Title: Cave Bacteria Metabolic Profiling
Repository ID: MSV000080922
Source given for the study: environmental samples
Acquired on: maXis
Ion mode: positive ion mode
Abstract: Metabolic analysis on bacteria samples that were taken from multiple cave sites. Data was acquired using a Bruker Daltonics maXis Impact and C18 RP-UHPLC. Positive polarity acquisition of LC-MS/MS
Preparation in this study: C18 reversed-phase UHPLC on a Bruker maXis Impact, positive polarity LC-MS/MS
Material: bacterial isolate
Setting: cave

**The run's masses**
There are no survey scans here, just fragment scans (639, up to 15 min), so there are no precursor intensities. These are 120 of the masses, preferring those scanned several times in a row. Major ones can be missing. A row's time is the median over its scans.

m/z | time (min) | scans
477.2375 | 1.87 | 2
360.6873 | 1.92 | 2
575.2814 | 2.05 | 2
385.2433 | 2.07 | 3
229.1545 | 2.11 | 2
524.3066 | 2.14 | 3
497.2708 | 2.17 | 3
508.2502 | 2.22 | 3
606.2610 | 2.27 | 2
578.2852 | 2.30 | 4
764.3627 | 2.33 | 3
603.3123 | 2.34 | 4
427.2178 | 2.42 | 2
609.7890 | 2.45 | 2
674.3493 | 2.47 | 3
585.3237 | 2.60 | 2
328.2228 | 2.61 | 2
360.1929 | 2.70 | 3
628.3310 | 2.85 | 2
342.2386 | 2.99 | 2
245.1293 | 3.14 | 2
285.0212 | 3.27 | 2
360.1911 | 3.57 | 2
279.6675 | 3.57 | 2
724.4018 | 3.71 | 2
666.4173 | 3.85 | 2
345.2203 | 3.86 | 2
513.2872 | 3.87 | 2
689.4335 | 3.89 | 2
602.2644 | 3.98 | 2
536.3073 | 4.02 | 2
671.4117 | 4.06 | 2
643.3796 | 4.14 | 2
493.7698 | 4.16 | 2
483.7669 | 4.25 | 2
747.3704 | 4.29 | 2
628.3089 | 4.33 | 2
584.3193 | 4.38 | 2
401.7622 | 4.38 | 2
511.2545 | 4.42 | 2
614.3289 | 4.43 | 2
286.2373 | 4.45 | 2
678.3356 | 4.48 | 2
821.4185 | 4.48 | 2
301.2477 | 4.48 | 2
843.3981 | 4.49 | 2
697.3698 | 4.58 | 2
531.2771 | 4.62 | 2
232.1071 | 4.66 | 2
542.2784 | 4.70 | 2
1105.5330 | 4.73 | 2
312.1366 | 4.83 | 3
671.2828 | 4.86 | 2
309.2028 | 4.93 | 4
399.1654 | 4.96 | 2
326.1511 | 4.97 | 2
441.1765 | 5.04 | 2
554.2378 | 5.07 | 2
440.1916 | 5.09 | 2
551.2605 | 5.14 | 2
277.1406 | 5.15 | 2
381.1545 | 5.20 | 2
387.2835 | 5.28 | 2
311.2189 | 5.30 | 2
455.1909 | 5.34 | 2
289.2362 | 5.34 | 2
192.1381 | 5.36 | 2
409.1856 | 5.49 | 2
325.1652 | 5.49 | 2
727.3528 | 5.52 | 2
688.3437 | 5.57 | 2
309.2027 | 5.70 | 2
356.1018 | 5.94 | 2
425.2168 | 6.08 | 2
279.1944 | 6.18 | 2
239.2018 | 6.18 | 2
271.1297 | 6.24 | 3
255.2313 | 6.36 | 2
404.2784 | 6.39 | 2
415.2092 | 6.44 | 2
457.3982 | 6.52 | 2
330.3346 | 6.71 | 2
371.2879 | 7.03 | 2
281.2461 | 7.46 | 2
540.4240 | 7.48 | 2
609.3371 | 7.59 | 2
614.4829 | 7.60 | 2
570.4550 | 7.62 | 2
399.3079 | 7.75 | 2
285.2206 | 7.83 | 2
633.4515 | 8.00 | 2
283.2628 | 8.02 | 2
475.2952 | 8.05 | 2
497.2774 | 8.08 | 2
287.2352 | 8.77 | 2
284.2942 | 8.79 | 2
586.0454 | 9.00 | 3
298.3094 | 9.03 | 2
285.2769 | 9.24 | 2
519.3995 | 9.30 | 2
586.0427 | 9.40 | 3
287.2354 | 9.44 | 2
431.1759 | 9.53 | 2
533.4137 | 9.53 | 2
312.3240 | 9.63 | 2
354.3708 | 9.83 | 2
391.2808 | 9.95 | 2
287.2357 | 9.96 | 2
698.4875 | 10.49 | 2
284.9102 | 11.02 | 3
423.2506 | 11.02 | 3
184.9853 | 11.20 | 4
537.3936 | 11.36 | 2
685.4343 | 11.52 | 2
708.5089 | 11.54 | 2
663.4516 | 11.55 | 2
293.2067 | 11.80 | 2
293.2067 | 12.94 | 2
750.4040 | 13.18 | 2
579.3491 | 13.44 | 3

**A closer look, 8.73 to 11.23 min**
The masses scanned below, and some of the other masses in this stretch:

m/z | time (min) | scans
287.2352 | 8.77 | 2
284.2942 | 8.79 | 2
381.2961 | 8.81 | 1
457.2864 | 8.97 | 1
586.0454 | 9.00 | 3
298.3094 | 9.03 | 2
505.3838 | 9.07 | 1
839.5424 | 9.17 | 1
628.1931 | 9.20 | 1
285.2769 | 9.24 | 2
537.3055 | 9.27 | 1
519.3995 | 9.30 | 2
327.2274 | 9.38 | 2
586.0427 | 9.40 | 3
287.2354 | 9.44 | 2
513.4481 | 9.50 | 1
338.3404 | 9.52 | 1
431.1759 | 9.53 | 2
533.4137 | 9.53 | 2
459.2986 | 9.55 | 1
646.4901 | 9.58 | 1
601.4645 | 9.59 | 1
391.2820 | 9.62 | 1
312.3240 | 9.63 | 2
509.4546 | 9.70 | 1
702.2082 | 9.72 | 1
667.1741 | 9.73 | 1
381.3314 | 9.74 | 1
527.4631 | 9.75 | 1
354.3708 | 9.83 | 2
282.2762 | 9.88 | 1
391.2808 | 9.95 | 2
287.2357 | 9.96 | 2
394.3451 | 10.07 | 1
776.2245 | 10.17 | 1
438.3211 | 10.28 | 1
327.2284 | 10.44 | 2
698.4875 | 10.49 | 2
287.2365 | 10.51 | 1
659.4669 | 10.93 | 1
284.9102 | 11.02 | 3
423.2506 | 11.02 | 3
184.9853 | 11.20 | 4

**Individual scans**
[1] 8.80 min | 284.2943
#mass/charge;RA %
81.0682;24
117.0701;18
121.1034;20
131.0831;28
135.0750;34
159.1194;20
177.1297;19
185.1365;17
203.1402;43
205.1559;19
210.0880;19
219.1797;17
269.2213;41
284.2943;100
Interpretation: Best ion formula, uncertain: C18H38NO+. Some main peaks are unassigned, so the spectrum may be mixed.

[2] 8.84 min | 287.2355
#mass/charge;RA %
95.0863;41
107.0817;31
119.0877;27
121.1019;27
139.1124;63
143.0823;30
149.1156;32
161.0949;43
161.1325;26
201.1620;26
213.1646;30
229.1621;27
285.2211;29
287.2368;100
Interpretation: Ion formula C20H31O+; adduct and structure open.

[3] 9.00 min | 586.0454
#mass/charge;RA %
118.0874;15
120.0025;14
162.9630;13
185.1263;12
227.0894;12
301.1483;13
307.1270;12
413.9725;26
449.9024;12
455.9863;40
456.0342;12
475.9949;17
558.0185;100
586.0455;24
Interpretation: Precursor loses C2H4 to 558.0185. Small ions: 118.0874 C5H12NO2+. Candidate ion formulas, none certain: C15H23N3NaO16P2+, score 0.23.

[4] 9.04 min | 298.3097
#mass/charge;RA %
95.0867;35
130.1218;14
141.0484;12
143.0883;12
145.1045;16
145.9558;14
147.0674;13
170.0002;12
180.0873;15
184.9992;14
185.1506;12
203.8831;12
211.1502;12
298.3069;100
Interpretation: Best ion formula, uncertain: C19H40NO+.

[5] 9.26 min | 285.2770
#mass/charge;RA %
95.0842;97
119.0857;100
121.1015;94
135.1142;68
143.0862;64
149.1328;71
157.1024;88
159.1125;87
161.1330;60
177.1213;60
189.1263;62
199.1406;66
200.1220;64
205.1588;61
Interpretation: Best ion formula, uncertain: C18H37O2+. A better scan would help confirm this. Some main peaks are unassigned, so the spectrum may be mixed.

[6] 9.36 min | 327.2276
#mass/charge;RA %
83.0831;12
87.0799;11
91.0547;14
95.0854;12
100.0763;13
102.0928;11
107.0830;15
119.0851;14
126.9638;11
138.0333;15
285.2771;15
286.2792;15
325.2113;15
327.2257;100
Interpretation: Best ion formula, uncertain: C20H32NaO2+. Another ion of the same compound would help confirm this.

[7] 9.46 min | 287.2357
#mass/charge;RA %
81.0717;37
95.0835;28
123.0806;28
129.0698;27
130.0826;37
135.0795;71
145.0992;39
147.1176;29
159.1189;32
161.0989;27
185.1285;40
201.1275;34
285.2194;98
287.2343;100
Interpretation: Best ion formula, uncertain: C20H31O+.

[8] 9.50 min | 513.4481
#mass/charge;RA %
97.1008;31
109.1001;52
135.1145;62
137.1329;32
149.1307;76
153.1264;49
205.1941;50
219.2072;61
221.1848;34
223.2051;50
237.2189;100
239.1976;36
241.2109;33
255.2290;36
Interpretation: Small ions: 97.1008 C7H13+.

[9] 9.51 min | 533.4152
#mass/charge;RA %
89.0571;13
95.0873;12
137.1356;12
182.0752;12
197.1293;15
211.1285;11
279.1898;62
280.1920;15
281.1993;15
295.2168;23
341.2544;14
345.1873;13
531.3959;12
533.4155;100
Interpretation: Small ions: 95.0873 C7H11+.

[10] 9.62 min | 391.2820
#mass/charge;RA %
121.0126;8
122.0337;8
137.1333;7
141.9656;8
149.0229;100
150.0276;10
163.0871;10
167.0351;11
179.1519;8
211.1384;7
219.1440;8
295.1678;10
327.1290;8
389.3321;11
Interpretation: Best ion formula, uncertain: C24H39O4+. (p = 0.87). Class: Benzene and substituted derivatives.
Assigned peaks:
  137.1333 = C10H17+
  149.0229 = C8H5O3+
  167.0351 = C8H7O4+

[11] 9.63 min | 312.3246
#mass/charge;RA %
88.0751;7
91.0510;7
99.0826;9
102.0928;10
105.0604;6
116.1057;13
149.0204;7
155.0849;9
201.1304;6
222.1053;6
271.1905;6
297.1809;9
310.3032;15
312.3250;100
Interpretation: Best ion formula, uncertain: C20H42NO+. A better scan would help confirm this.

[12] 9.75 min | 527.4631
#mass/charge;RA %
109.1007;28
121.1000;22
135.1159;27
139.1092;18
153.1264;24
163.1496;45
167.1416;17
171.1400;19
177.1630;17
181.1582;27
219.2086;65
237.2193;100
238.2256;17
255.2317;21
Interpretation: Small ions: 171.1400 C10H19O2+, 163.1496 C12H19+.

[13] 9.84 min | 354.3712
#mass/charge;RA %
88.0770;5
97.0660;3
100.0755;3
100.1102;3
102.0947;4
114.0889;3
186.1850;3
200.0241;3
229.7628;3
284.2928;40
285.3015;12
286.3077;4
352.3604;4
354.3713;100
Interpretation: Likely formula C23H47NO ([M+H]+, ion C23H48NO+). (p = 0.75).
Chance of each structure for C23H47NO [M+H]+:
  amylamine-C18:0, CCCCCCCCCCCCCCCCCC(=O)NCCCCC: 0.09
  N-(3-methylbutyl)octadecanamide, CCCCCCCCCCCCCCCCCC(=O)NCCC(C)C: 0.06
  none of these: 0.85
Assigned peaks:
  88.0770 = C4H10NO+
  97.0660 = C6H9O+
  100.0755 = C5H10NO+
  186.1850 = C11H24NO+
  284.2928 = C18H38NO+ (loss of C5H10)
  354.3713 = C23H48NO+ (precursor)

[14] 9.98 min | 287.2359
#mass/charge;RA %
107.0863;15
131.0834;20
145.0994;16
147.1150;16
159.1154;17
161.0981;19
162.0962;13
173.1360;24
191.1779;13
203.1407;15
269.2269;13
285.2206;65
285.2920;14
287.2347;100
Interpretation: Precursor loses H2O to 269.2269. Small ions: 107.0863 C8H11+.

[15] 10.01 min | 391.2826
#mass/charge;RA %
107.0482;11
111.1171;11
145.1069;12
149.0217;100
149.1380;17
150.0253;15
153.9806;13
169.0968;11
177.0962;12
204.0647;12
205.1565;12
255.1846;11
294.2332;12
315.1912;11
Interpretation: Best ion formula, uncertain: C24H39O4+. A better scan would help confirm this. (p = 0.84).
Assigned peaks:
  107.0482 = C7H7O+
  111.1171 = C8H15+
  149.0217 = C8H5O3+
  205.1565 = C14H21O+

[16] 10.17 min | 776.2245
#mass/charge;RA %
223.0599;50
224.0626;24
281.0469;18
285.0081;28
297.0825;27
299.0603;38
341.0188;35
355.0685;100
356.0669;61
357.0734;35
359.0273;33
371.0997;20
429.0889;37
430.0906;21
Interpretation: Reads as siloxane background ion. (p = 0.95)

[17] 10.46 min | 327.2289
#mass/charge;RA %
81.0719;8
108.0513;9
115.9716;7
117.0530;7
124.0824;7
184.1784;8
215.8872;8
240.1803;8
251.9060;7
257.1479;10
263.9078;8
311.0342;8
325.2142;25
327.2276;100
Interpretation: Small ions: 117.0530 C5H9O3+, 81.0719 C6H9+.

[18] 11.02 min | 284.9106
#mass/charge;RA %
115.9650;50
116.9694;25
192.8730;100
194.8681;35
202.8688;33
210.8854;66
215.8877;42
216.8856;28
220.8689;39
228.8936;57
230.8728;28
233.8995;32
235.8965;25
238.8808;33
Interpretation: Reads as inorganic or metal-containing ion. (p = 0.80)

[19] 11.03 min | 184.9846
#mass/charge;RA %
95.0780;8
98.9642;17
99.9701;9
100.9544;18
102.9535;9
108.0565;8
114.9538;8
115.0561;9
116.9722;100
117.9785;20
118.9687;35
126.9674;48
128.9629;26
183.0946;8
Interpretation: Reads as inorganic or metal-containing ion. (p = 0.80)

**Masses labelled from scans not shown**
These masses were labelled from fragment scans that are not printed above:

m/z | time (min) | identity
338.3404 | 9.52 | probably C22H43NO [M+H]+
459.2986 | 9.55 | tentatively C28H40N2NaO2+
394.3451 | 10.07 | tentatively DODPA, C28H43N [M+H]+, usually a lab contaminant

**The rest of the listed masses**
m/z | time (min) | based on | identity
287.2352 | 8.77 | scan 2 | probably C20H31O+
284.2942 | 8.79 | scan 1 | tentatively C18H38NO+ (the spectrum may be mixed)
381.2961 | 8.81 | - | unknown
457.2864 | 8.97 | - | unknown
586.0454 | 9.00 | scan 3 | unknown
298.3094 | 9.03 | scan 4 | tentatively C19H40NO+
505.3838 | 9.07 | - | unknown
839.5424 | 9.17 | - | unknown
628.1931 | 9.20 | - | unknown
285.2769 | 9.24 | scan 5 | tentatively C18H37O2+ (the spectrum may be mixed)
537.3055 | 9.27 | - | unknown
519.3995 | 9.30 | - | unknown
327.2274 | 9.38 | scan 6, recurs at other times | tentatively C20H32NaO2+ (perhaps background, or a peak's tail)
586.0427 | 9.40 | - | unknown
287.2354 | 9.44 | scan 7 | tentatively C20H31O+
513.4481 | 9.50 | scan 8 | unknown
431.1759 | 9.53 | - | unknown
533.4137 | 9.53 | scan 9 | unknown
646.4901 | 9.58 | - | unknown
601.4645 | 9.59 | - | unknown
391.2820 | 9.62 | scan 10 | tentatively C24H39O4+
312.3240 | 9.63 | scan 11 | tentatively C20H42NO+
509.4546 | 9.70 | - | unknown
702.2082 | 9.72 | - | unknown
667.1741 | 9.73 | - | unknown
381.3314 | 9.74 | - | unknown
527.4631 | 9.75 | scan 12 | unknown
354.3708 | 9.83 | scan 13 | probably C23H47NO [M+H]+
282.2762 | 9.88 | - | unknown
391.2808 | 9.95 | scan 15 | tentatively C24H39O4+
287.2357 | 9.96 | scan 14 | unknown
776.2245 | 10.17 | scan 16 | probably a siloxane background ion
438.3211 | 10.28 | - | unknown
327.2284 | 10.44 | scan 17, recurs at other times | unknown (perhaps background, or a peak's tail)
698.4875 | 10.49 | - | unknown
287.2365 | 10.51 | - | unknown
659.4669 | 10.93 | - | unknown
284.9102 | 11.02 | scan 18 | probably an inorganic or metal-containing ion
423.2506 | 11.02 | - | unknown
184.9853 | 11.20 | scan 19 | probably an inorganic or metal-containing ion